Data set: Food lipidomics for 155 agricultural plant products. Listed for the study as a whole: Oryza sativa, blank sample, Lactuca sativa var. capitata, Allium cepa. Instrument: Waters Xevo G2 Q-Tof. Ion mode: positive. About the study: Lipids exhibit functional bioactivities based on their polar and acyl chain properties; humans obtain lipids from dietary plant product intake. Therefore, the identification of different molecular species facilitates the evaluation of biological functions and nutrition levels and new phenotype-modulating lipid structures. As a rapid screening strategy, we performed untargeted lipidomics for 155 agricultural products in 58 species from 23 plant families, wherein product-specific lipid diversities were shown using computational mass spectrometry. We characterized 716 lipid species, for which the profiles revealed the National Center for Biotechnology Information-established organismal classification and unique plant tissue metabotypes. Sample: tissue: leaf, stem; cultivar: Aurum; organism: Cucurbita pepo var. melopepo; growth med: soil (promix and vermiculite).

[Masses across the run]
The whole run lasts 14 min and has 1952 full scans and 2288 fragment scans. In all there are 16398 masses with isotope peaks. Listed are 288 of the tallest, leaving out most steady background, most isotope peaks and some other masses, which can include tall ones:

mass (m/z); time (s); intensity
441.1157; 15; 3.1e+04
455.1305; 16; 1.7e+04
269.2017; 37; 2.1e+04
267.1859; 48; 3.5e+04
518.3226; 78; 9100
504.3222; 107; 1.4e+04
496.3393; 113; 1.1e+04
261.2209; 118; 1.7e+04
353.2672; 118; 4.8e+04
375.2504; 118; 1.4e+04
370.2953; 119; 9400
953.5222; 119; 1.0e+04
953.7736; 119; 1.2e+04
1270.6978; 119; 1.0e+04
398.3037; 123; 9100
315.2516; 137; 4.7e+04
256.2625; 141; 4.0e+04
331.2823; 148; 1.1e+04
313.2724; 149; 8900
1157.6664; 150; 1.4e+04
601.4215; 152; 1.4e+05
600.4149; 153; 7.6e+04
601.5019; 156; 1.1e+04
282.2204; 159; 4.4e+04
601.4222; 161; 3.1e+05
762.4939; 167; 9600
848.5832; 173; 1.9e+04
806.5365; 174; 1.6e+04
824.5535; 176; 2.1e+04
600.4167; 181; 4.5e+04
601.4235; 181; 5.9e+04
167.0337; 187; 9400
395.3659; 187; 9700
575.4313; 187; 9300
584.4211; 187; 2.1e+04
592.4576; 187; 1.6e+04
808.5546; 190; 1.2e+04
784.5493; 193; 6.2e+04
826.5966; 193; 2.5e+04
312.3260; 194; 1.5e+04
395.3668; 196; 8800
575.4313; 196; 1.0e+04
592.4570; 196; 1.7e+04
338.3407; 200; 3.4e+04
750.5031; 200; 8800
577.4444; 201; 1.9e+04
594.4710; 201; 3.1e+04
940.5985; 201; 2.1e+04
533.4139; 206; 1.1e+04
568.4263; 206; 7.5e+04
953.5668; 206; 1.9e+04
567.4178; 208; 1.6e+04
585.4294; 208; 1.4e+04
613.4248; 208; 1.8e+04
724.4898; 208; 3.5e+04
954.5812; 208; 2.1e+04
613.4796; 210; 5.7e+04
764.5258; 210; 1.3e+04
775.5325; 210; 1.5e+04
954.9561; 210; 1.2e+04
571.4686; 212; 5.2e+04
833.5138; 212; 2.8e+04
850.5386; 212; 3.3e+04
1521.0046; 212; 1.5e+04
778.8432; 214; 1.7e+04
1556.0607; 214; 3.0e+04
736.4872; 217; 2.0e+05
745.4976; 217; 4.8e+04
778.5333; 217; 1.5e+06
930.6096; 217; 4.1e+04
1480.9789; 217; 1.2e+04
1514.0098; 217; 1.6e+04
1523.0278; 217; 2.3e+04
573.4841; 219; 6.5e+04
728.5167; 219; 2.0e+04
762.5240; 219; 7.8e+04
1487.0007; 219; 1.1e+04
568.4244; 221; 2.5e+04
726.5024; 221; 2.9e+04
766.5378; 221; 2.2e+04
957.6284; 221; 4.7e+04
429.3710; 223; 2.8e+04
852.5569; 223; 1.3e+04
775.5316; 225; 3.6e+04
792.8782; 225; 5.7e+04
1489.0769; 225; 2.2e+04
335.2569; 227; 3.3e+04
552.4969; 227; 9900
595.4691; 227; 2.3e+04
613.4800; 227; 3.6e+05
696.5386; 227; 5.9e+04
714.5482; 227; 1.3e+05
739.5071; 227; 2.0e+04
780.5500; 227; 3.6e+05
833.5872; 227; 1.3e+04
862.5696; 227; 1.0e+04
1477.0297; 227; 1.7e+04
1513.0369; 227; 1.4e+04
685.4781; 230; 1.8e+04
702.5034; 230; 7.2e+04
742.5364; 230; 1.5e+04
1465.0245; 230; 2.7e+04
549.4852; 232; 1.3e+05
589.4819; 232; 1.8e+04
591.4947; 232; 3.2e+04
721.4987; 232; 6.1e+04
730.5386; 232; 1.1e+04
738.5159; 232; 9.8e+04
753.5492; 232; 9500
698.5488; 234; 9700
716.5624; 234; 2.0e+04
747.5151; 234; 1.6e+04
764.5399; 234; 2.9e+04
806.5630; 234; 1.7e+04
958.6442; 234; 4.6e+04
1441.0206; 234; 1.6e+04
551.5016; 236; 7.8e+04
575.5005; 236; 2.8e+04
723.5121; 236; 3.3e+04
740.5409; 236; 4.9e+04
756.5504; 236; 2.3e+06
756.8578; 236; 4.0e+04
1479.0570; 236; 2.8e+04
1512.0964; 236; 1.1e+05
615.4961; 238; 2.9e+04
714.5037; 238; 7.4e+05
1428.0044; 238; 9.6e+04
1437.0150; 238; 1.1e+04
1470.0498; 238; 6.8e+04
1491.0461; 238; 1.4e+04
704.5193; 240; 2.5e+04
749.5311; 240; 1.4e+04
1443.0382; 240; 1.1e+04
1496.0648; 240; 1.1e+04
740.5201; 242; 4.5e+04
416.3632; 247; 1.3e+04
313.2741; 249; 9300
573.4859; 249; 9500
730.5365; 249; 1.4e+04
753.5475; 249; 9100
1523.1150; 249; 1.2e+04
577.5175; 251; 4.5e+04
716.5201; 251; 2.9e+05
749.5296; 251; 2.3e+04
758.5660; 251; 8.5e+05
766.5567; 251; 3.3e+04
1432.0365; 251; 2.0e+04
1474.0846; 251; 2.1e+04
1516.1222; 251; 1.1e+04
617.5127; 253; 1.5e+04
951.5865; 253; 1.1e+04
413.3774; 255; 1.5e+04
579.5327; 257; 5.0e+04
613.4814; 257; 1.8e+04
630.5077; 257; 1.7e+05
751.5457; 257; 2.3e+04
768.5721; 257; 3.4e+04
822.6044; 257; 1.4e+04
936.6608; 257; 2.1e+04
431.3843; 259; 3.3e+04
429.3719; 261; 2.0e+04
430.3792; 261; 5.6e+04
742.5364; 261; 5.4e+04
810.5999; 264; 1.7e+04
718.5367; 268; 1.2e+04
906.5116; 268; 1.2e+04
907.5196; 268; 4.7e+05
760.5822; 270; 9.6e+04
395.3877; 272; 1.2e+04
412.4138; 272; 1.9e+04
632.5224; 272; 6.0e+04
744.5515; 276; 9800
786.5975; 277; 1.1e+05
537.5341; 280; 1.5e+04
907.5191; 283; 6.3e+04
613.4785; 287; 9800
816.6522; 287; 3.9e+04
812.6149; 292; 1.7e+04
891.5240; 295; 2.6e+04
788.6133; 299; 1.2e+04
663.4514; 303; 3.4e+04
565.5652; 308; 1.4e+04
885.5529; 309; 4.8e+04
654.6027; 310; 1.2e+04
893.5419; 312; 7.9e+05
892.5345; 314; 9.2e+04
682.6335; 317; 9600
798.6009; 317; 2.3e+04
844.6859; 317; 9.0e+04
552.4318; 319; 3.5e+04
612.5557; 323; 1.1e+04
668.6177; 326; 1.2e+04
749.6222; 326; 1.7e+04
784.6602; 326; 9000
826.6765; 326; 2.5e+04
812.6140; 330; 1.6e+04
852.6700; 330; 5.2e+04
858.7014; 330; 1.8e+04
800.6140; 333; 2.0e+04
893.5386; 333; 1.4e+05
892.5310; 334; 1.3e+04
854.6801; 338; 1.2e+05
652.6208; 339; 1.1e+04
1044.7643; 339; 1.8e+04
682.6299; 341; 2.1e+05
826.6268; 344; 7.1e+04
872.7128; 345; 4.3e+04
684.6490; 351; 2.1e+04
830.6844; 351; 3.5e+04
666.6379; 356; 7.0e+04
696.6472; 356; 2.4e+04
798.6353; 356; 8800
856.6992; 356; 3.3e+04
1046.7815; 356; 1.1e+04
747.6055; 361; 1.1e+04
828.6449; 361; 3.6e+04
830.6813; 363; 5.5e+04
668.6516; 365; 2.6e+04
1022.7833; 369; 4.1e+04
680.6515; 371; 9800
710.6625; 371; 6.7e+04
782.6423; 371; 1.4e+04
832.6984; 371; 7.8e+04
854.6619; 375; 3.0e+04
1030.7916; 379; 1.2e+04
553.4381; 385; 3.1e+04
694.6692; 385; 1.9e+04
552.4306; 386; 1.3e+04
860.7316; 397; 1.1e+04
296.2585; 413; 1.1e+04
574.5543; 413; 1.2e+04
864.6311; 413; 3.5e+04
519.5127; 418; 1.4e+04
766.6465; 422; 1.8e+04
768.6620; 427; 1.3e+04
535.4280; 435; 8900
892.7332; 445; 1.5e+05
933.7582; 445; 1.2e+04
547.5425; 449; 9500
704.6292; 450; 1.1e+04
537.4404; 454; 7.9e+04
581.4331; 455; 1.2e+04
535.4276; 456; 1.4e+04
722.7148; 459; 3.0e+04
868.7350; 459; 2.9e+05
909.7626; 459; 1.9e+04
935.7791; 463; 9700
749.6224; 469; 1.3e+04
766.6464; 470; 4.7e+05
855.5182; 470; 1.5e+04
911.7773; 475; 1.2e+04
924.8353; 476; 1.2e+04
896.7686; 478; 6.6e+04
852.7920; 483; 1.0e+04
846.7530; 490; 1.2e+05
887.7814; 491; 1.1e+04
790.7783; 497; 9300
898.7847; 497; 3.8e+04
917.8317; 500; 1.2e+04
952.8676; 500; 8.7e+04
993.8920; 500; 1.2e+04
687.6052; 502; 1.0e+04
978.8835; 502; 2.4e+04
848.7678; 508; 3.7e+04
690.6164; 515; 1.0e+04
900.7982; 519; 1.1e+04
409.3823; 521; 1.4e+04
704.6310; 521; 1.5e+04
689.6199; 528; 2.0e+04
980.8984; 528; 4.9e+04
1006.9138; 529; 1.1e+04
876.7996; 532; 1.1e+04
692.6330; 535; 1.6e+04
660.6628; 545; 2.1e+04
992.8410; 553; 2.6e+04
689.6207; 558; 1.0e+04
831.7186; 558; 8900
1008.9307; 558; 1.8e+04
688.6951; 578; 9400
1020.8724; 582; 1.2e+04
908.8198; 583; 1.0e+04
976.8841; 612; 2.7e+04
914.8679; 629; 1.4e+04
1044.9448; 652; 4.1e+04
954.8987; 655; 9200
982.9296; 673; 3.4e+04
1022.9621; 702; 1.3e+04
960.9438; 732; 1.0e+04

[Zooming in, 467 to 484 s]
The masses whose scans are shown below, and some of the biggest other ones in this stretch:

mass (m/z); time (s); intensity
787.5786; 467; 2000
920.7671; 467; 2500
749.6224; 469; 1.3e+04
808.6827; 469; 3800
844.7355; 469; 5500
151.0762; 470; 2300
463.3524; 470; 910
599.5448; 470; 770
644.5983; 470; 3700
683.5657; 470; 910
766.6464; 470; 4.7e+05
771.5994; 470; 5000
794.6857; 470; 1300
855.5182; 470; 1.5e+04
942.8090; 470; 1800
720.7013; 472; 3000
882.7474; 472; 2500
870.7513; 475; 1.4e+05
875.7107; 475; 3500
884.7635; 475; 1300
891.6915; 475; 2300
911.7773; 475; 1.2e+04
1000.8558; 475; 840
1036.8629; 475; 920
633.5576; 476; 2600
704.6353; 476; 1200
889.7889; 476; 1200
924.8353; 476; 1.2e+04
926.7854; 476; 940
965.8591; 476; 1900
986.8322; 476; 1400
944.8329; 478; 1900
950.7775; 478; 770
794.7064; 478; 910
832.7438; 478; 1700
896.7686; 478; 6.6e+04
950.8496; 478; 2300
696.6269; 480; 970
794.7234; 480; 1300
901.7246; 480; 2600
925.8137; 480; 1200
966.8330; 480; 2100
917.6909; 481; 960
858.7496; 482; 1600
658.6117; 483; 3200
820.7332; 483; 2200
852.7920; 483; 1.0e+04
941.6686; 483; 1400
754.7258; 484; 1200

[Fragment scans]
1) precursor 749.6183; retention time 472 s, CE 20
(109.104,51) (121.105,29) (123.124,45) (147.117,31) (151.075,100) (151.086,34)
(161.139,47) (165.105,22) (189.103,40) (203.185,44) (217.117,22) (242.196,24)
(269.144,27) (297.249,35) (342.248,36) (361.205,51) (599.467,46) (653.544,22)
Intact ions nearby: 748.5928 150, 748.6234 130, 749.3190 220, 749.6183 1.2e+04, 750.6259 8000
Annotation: Tentative composition C53H81O2+. A better scan would help confirm this.

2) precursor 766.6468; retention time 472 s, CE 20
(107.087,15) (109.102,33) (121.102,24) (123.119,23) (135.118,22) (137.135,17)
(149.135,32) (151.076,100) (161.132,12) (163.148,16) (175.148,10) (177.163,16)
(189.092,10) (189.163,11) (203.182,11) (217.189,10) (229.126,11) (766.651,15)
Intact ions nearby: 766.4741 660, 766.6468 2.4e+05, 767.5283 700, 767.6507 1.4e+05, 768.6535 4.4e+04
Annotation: Appears at about the same time as scan 1, and together they fit one molecule, C53H80O2, as [M+H]+ there and [M+NH4]+ here. That would make the ion C53H84NO2+.
Possible structures for C53H80O2 [M+NH4]+ (probability):
  Plastoquinone, CC(C)=CCCC(C)=CCCC(C)=CCCC(C)=CCCC(C)=CCCC(C)=CCCC(C)=CCCC(C)=CCCC(C)=CCC1=CC(=O)C(C)=C(C)C1=O 46%
  CC(C)=CCCC(C)=CCCC(C)=CCCC(C)=CCCC(C)=CCCC=C(C)CCC(C)=CCCC(C)=CCCC(C)=CCC1=CC(=O)C(C)=C(C)C1=O 4%
  other 50%
Peak assignments:
  107.087: C8H11+
  109.102: C8H13+
  135.118: C10H15+
  151.076: C9H11O2+
  161.132: C12H17+
  163.148: C12H19+
  175.148: C13H19+
  177.163: C13H21+
  189.092: C12H13O2+
  189.163: C14H21+
  766.651: precursor

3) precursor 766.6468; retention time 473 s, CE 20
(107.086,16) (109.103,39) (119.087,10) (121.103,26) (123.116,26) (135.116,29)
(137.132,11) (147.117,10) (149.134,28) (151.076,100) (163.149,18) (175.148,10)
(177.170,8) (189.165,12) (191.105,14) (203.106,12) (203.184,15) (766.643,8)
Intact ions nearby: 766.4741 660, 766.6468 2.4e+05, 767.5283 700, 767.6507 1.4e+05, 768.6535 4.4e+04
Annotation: Elutes with scan 1, and together they fit one molecule, C53H80O2, as [M+H]+ there and [M+NH4]+ here. The ion is then C53H84NO2+.
Possible structures for C53H80O2 [M+NH4]+ (probability):
  Plastoquinone, CC(C)=CCCC(C)=CCCC(C)=CCCC(C)=CCCC(C)=CCCC(C)=CCCC(C)=CCCC(C)=CCCC(C)=CCC1=CC(=O)C(C)=C(C)C1=O 46%
  CC(C)=CCCC(C)=CCCC(C)=CCCC(C)=CCCC(C)=CCCC=C(C)CCC(C)=CCCC(C)=CCCC(C)=CCC1=CC(=O)C(C)=C(C)C1=O 4%
  other 50%
Peak assignments:
  107.086: C8H11+
  109.103: C8H13+
  119.087: C9H11+
  123.116: C9H15+
  135.116: C10H15+
  137.132: C10H17+
  147.117: C11H15+
  151.076: C9H11O2+
  163.149: C12H19+
  175.148: C13H19+
  189.165: C14H21+
  191.105: C12H15O2+
  203.106: C13H15O2+
  766.643: precursor

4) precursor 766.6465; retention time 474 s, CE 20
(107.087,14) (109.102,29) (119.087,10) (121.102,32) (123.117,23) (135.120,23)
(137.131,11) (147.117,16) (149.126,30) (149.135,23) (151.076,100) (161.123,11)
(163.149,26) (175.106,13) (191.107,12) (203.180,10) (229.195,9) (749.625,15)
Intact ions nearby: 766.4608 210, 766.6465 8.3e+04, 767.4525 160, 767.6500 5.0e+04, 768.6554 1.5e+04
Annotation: Comes out with scan 1, and the two masses fit one molecule, C53H80O2, as [M+H]+ there and [M+NH4]+ here. So this ion is probably C53H84NO2+.
Possible structures for C53H80O2 [M+NH4]+ (probability):
  Plastoquinone, CC(C)=CCCC(C)=CCCC(C)=CCCC(C)=CCCC(C)=CCCC(C)=CCCC(C)=CCCC(C)=CCCC(C)=CCC1=CC(=O)C(C)=C(C)C1=O 46%
  CC(C)=CCCC(C)=CCCC(C)=CCCC(C)=CCCC(C)=CCCC=C(C)CCC(C)=CCCC(C)=CCCC(C)=CCC1=CC(=O)C(C)=C(C)C1=O 4%
  other 50%
Peak assignments:
  107.087: C8H11+
  109.102: C8H13+
  119.087: C9H11+
  123.117: C9H15+
  147.117: C11H15+
  151.076: C9H11O2+
  163.149: C12H19+
  191.107: C12H15O2+
  203.180: C15H23+
  229.195: C17H25+
  749.625: C53H81O2+ (NH3 lost)

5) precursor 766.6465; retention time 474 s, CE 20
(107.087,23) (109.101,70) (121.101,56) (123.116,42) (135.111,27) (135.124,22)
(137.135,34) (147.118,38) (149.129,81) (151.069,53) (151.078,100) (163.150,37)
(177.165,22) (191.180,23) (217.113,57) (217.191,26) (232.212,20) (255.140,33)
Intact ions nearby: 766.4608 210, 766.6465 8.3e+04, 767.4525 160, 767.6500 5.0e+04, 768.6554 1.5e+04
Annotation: Comes out with scan 1, and the two masses fit one molecule, C53H80O2, as [M+H]+ there and [M+NH4]+ here. Without that clue: Low-mass fragments fit 163.150 C12H19+, 107.087 C8H11+.

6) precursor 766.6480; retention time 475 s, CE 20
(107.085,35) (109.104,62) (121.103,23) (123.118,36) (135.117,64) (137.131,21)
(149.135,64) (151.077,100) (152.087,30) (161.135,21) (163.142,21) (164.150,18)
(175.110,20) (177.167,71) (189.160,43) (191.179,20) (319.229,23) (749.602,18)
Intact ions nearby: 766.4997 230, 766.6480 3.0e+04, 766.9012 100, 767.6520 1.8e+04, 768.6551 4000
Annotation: Appears at about the same time as scan 1, and the two masses fit one molecule, C53H80O2, as [M+H]+ there and [M+NH4]+ here. From this scan alone: Low-mass fragments fit 135.117 C10H15+, 123.118 C9H15+.

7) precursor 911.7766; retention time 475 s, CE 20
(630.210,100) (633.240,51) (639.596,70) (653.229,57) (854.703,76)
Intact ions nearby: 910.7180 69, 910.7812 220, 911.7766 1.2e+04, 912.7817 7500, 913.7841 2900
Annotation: The ion is C57H103N2O6+. Another ion of the same compound would help confirm this.

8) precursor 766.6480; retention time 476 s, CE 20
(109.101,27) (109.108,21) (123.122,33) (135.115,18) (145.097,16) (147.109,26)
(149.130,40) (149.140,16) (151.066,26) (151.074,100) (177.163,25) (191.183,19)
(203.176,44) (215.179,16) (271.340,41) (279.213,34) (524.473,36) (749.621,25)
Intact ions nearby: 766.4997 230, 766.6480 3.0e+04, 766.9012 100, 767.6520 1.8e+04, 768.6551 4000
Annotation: Elutes with scan 1, and the two masses fit one molecule, C53H80O2, as [M+H]+ there and [M+NH4]+ here. The ion is then C53H84NO2+.

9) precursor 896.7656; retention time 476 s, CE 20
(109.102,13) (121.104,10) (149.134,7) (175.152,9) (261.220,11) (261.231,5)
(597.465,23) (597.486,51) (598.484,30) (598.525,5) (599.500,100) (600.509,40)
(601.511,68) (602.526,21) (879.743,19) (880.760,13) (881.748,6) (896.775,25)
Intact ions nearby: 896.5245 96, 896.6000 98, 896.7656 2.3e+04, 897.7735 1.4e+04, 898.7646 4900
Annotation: The ion is C57H102NO6+. Estimated probability 1.00. Likely class: Glycerolipids.
Peak assignments:
  109.102: C8H13+
  149.134: C11H17+
  261.220: C18H29O+
  597.486: C39H65O4+
  598.484: C38H64NO4+
  598.525: C39H68NO3+
  599.500: C39H67O4+
  879.743: C57H99O6+ (NH3 lost)
  896.775: precursor

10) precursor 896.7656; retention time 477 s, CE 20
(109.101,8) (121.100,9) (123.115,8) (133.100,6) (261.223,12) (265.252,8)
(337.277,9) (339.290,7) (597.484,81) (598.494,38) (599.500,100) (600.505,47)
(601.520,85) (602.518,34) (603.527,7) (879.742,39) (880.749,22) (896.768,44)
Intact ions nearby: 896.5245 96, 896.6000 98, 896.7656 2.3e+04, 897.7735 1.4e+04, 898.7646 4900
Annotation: The ion is C57H102NO6+. Estimated probability 1.00. Likely class: Glycerolipids.
Peak assignments:
  109.101: C8H13+
  123.115: C9H15+
  133.100: C10H13+
  261.223: C18H29O+
  265.252: C18H33O+
  339.290: C21H39O3+
  597.484: C39H65O4+
  599.500: C39H67O4+
  601.520: C39H69O4+
  602.518: C38H68NO4+
  879.742: C57H99O6+ (NH3 lost)
  896.768: precursor

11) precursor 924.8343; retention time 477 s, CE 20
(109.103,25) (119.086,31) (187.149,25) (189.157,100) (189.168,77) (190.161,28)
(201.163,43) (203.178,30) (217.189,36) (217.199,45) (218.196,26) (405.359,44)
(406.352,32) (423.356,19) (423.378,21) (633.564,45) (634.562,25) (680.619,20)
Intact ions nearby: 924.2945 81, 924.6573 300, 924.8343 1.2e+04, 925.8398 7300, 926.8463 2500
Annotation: Low-mass fragments fit 109.103 C8H13+.

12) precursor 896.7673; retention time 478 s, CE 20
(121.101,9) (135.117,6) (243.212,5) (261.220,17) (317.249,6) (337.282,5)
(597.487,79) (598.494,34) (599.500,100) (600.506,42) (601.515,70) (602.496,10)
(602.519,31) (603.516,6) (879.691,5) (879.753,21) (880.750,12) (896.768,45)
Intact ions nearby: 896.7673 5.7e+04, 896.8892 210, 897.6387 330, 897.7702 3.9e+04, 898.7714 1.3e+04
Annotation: The ion is C57H102NO6+. Estimated probability 1.00. Likely class: Glycerolipids.
Peak assignments:
  135.117: C10H15+
  243.212: C18H27+
  261.220: C18H29O+
  317.249: C21H33O2+
  597.487: C39H65O4+
  599.500: C39H67O4+
  601.515: C39H69O4+
  879.753: C57H99O6+ (NH3 lost)
  896.768: precursor

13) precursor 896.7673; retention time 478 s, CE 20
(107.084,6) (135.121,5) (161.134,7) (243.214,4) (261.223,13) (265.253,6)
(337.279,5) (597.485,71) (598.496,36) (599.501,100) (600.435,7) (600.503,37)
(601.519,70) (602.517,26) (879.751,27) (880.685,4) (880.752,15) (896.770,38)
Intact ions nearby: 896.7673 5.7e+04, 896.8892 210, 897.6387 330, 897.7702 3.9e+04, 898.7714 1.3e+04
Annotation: The ion is C57H102NO6+. Estimated probability 1.00. Likely class: Glycerolipids.
Peak assignments:
  107.084: C8H11+
  161.134: C12H17+
  243.214: C18H27+
  261.223: C18H29O+
  265.253: C18H33O+
  597.485: C39H65O4+
  599.501: C39H67O4+
  601.519: C39H69O4+
  602.517: C38H68NO4+
  879.751: C57H99O6+ (NH3 lost)
  896.770: precursor

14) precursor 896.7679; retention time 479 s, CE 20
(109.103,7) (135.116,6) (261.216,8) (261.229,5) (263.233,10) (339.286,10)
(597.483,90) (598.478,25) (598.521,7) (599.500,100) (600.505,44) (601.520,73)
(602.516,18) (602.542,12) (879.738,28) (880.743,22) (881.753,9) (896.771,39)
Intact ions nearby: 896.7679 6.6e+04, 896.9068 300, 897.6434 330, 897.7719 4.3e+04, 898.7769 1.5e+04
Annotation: The ion is C57H102NO6+. Estimated probability 1.00. Likely class: Glycerolipids.
Peak assignments:
  109.103: C8H13+
  135.116: C10H15+
  339.286: C21H39O3+
  597.483: C39H65O4+
  598.478: C38H64NO4+
  598.521: C39H68NO3+
  599.500: C39H67O4+
  601.520: C39H69O4+
  602.516: C38H68NO4+
  879.738: C57H99O6+ (NH3 lost)
  880.743: C56H98NO6+ (CH4 lost)
  896.771: precursor

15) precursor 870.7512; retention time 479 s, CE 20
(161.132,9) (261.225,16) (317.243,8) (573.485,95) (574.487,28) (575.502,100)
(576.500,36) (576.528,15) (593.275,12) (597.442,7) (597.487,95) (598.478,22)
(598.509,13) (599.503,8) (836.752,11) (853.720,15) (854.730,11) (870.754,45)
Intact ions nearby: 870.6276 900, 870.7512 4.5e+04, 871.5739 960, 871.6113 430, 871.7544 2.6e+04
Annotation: The ion is C55H100NO6+. Estimated probability 0.98. Likely class: Glycerolipids.
Peak assignments:
  161.132: C12H17+
  573.485: C37H65O4+
  575.502: C37H67O4+
  576.500: C36H66NO4+
  597.487: C39H65O4+
  598.478: C38H64NO4+
  598.509: C35H68NO6+
  599.503: C39H67O4+
  853.720: C55H97O6+ (NH3 lost)
  854.730: C54H96NO6+ (CH4 lost)
  870.754: precursor

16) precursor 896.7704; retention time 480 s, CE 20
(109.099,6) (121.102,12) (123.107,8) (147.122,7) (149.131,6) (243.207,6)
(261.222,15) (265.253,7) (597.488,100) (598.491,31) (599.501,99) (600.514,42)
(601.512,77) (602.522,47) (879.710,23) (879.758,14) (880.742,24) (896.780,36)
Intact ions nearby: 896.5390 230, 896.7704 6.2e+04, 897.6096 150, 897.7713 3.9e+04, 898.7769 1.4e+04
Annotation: The ion is C57H102NO6+. Estimated probability 1.00. Likely class: Glycerolipids.
Peak assignments:
  261.222: C18H29O+
  265.253: C18H33O+
  597.488: C39H65O4+
  599.501: C39H67O4+
  880.742: C56H98NO6+ (CH4 lost)
  896.780: precursor

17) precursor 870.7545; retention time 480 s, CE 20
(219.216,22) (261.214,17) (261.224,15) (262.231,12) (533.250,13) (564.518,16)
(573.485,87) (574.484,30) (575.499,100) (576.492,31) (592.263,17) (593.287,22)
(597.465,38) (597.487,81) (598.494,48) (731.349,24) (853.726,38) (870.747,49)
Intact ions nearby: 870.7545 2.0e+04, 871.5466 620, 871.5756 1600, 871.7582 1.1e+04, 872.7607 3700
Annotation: The ion is C55H100NO6+. Estimated probability 0.99. Likely class: Glycerolipids.
Peak assignments:
  564.518: C39H66NO+
  573.485: C37H65O4+
  574.484: C36H64NO4+
  575.499: C37H67O4+
  576.492: C36H66NO4+
  597.487: C39H65O4+
  853.726: C55H97O6+ (NH3 lost)
  870.747: precursor

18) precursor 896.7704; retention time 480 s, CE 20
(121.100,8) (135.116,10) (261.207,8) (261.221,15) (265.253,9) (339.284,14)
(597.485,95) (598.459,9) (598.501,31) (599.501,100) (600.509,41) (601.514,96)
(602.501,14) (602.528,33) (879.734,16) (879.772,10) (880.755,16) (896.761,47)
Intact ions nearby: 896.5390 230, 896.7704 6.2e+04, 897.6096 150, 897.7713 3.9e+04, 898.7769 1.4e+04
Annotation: The ion is C57H102NO6+. Estimated probability 1.00. Likely class: Glycerolipids.
Peak assignments:
  135.116: C10H15+
  261.207: C14H29O4+
  261.221: C18H29O+
  265.253: C18H33O+
  597.485: C39H65O4+
  598.501: C35H68NO6+
  599.501: C39H67O4+
  601.514: C39H69O4+
  896.761: precursor

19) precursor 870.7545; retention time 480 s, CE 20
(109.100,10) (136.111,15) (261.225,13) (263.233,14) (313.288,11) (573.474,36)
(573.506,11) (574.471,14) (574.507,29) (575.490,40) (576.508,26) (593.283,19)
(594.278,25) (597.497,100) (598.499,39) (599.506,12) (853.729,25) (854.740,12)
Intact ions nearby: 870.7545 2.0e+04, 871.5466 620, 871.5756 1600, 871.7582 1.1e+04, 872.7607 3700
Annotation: Tentative composition C55H100NO6+. Estimated probability 0.89. Likely class: Glycerolipids.
Peak assignments:
  109.100: C8H13+
  313.288: C23H37+
  573.506: C34H69O6+
  574.507: C33H68NO6+
  599.506: C39H67O4+
  853.729: C55H97O6+ (NH3 lost)

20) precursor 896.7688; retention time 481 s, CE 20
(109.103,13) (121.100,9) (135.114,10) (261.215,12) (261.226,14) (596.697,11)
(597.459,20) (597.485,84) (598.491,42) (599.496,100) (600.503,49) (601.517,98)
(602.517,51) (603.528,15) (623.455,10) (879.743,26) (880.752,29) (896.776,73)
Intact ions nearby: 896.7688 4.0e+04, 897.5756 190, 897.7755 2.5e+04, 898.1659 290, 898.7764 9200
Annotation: The ion is C57H102NO6+. Estimated probability 1.00. Likely class: Glycerolipids.
Peak assignments:
  109.103: C8H13+
  597.485: C39H65O4+
  600.503: C38H66NO4+
  601.517: C39H69O4+
  602.517: C38H68NO4+
  603.528: C39H71O4+
  879.743: C57H99O6+ (NH3 lost)
  896.776: precursor

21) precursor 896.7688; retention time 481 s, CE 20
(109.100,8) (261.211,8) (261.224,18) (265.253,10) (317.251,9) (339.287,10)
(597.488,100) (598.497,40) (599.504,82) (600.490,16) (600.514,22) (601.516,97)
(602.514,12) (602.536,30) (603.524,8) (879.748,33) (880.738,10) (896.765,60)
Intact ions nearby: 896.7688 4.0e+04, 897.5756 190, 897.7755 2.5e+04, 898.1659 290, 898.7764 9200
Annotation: The ion is C57H102NO6+. Estimated probability 1.00. Likely class: Glycerolipids.
Peak assignments:
  109.100: C8H13+
  261.224: C18H29O+
  265.253: C18H33O+
  339.287: C21H39O3+
  597.488: C39H65O4+
  599.504: C39H67O4+
  600.514: C35H70NO6+
  601.516: C39H69O4+
  602.514: C38H68NO4+
  602.536: C35H72NO6+
  879.748: C57H99O6+ (NH3 lost)
  880.738: C56H98NO6+ (CH4 lost)
  896.765: precursor

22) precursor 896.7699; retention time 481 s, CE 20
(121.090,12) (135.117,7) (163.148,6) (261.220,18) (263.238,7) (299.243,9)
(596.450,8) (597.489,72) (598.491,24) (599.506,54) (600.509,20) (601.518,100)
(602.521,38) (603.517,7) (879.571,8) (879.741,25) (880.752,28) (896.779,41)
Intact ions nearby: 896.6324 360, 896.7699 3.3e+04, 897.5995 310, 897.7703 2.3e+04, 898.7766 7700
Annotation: The ion is C57H102NO6+. Estimated probability 1.00. Likely class: Glycerolipids.
Peak assignments:
  135.117: C10H15+
  163.148: C12H19+
  261.220: C18H29O+
  263.238: C18H31O+
  597.489: C39H65O4+
  599.506: C39H67O4+
  601.518: C39H69O4+
  879.741: C57H99O6+ (NH3 lost)
  896.779: precursor

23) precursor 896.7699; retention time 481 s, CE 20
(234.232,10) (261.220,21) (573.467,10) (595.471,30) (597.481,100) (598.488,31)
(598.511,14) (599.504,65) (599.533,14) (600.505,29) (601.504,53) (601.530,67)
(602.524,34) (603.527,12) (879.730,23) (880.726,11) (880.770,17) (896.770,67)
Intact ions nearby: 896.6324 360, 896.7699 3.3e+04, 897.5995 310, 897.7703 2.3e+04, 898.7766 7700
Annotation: The ion is C57H102NO6+. Estimated probability 0.95. Likely class: Glycerolipids.
Peak assignments:
  261.220: C18H29O+
  595.471: C39H63O4+
  598.488: C38H64NO4+
  598.511: C35H68NO6+
  599.504: C39H67O4+
  896.770: precursor

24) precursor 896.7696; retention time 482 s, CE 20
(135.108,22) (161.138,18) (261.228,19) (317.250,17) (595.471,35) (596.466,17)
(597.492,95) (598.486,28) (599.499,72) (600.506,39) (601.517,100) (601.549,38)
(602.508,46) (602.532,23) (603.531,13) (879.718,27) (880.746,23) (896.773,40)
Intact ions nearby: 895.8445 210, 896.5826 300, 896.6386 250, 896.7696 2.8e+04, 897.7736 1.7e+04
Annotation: The ion is C57H102NO6+. Estimated probability 0.97. Likely class: Glycerolipids.
Peak assignments:
  317.250: C21H33O2+
  595.471: C39H63O4+
  596.466: C38H62NO4+
  597.492: C39H65O4+
  598.486: C38H64NO4+
  599.499: C39H67O4+
  601.517: C39H69O4+
  601.549: C40H73O3+
  602.508: C38H68NO4+
  602.532: C35H72NO6+
  603.531: C39H71O4+
  880.746: C56H98NO6+ (CH4 lost)
  896.773: precursor

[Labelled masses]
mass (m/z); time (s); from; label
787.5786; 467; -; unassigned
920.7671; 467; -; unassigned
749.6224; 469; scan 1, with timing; probably [M+H]+ of the molecule that gives 766.6464 (C53H80O2)
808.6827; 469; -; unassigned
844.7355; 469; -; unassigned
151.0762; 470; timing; probably an in-source fragment of the molecule that gives 766.6464 (C53H80O2)
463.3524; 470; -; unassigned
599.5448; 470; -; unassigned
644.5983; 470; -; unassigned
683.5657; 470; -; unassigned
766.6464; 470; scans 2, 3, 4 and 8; probably C53H80O2 [M+NH4]+
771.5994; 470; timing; probably [M+Na]+ of the molecule that gives 766.6464 (C53H80O2)
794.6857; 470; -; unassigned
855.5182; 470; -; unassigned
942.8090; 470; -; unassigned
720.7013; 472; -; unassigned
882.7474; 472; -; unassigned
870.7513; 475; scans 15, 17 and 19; C55H100NO6+
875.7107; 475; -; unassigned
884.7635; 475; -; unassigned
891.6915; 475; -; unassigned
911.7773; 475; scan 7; probably C57H103N2O6+
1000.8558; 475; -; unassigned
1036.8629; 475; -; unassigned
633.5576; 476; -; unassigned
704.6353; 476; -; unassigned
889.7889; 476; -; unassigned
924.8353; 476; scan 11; unassigned
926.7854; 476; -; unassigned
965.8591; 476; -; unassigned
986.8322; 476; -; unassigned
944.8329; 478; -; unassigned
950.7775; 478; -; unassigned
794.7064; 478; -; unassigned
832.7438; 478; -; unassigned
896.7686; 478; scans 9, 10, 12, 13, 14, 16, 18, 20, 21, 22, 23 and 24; C57H102NO6+
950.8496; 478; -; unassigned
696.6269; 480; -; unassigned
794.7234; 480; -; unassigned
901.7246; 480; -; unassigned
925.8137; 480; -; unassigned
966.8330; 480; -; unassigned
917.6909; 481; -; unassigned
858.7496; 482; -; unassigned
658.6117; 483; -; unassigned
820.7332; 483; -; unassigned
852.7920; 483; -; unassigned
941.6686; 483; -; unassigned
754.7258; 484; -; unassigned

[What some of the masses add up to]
- At 470 s, 4 masses probably come from one molecule, C53H80O2: 766.6464 [M+NH4]+, 749.6224 [M+H]+, 771.5994 [M+Na]+ and 151.0762 fragment.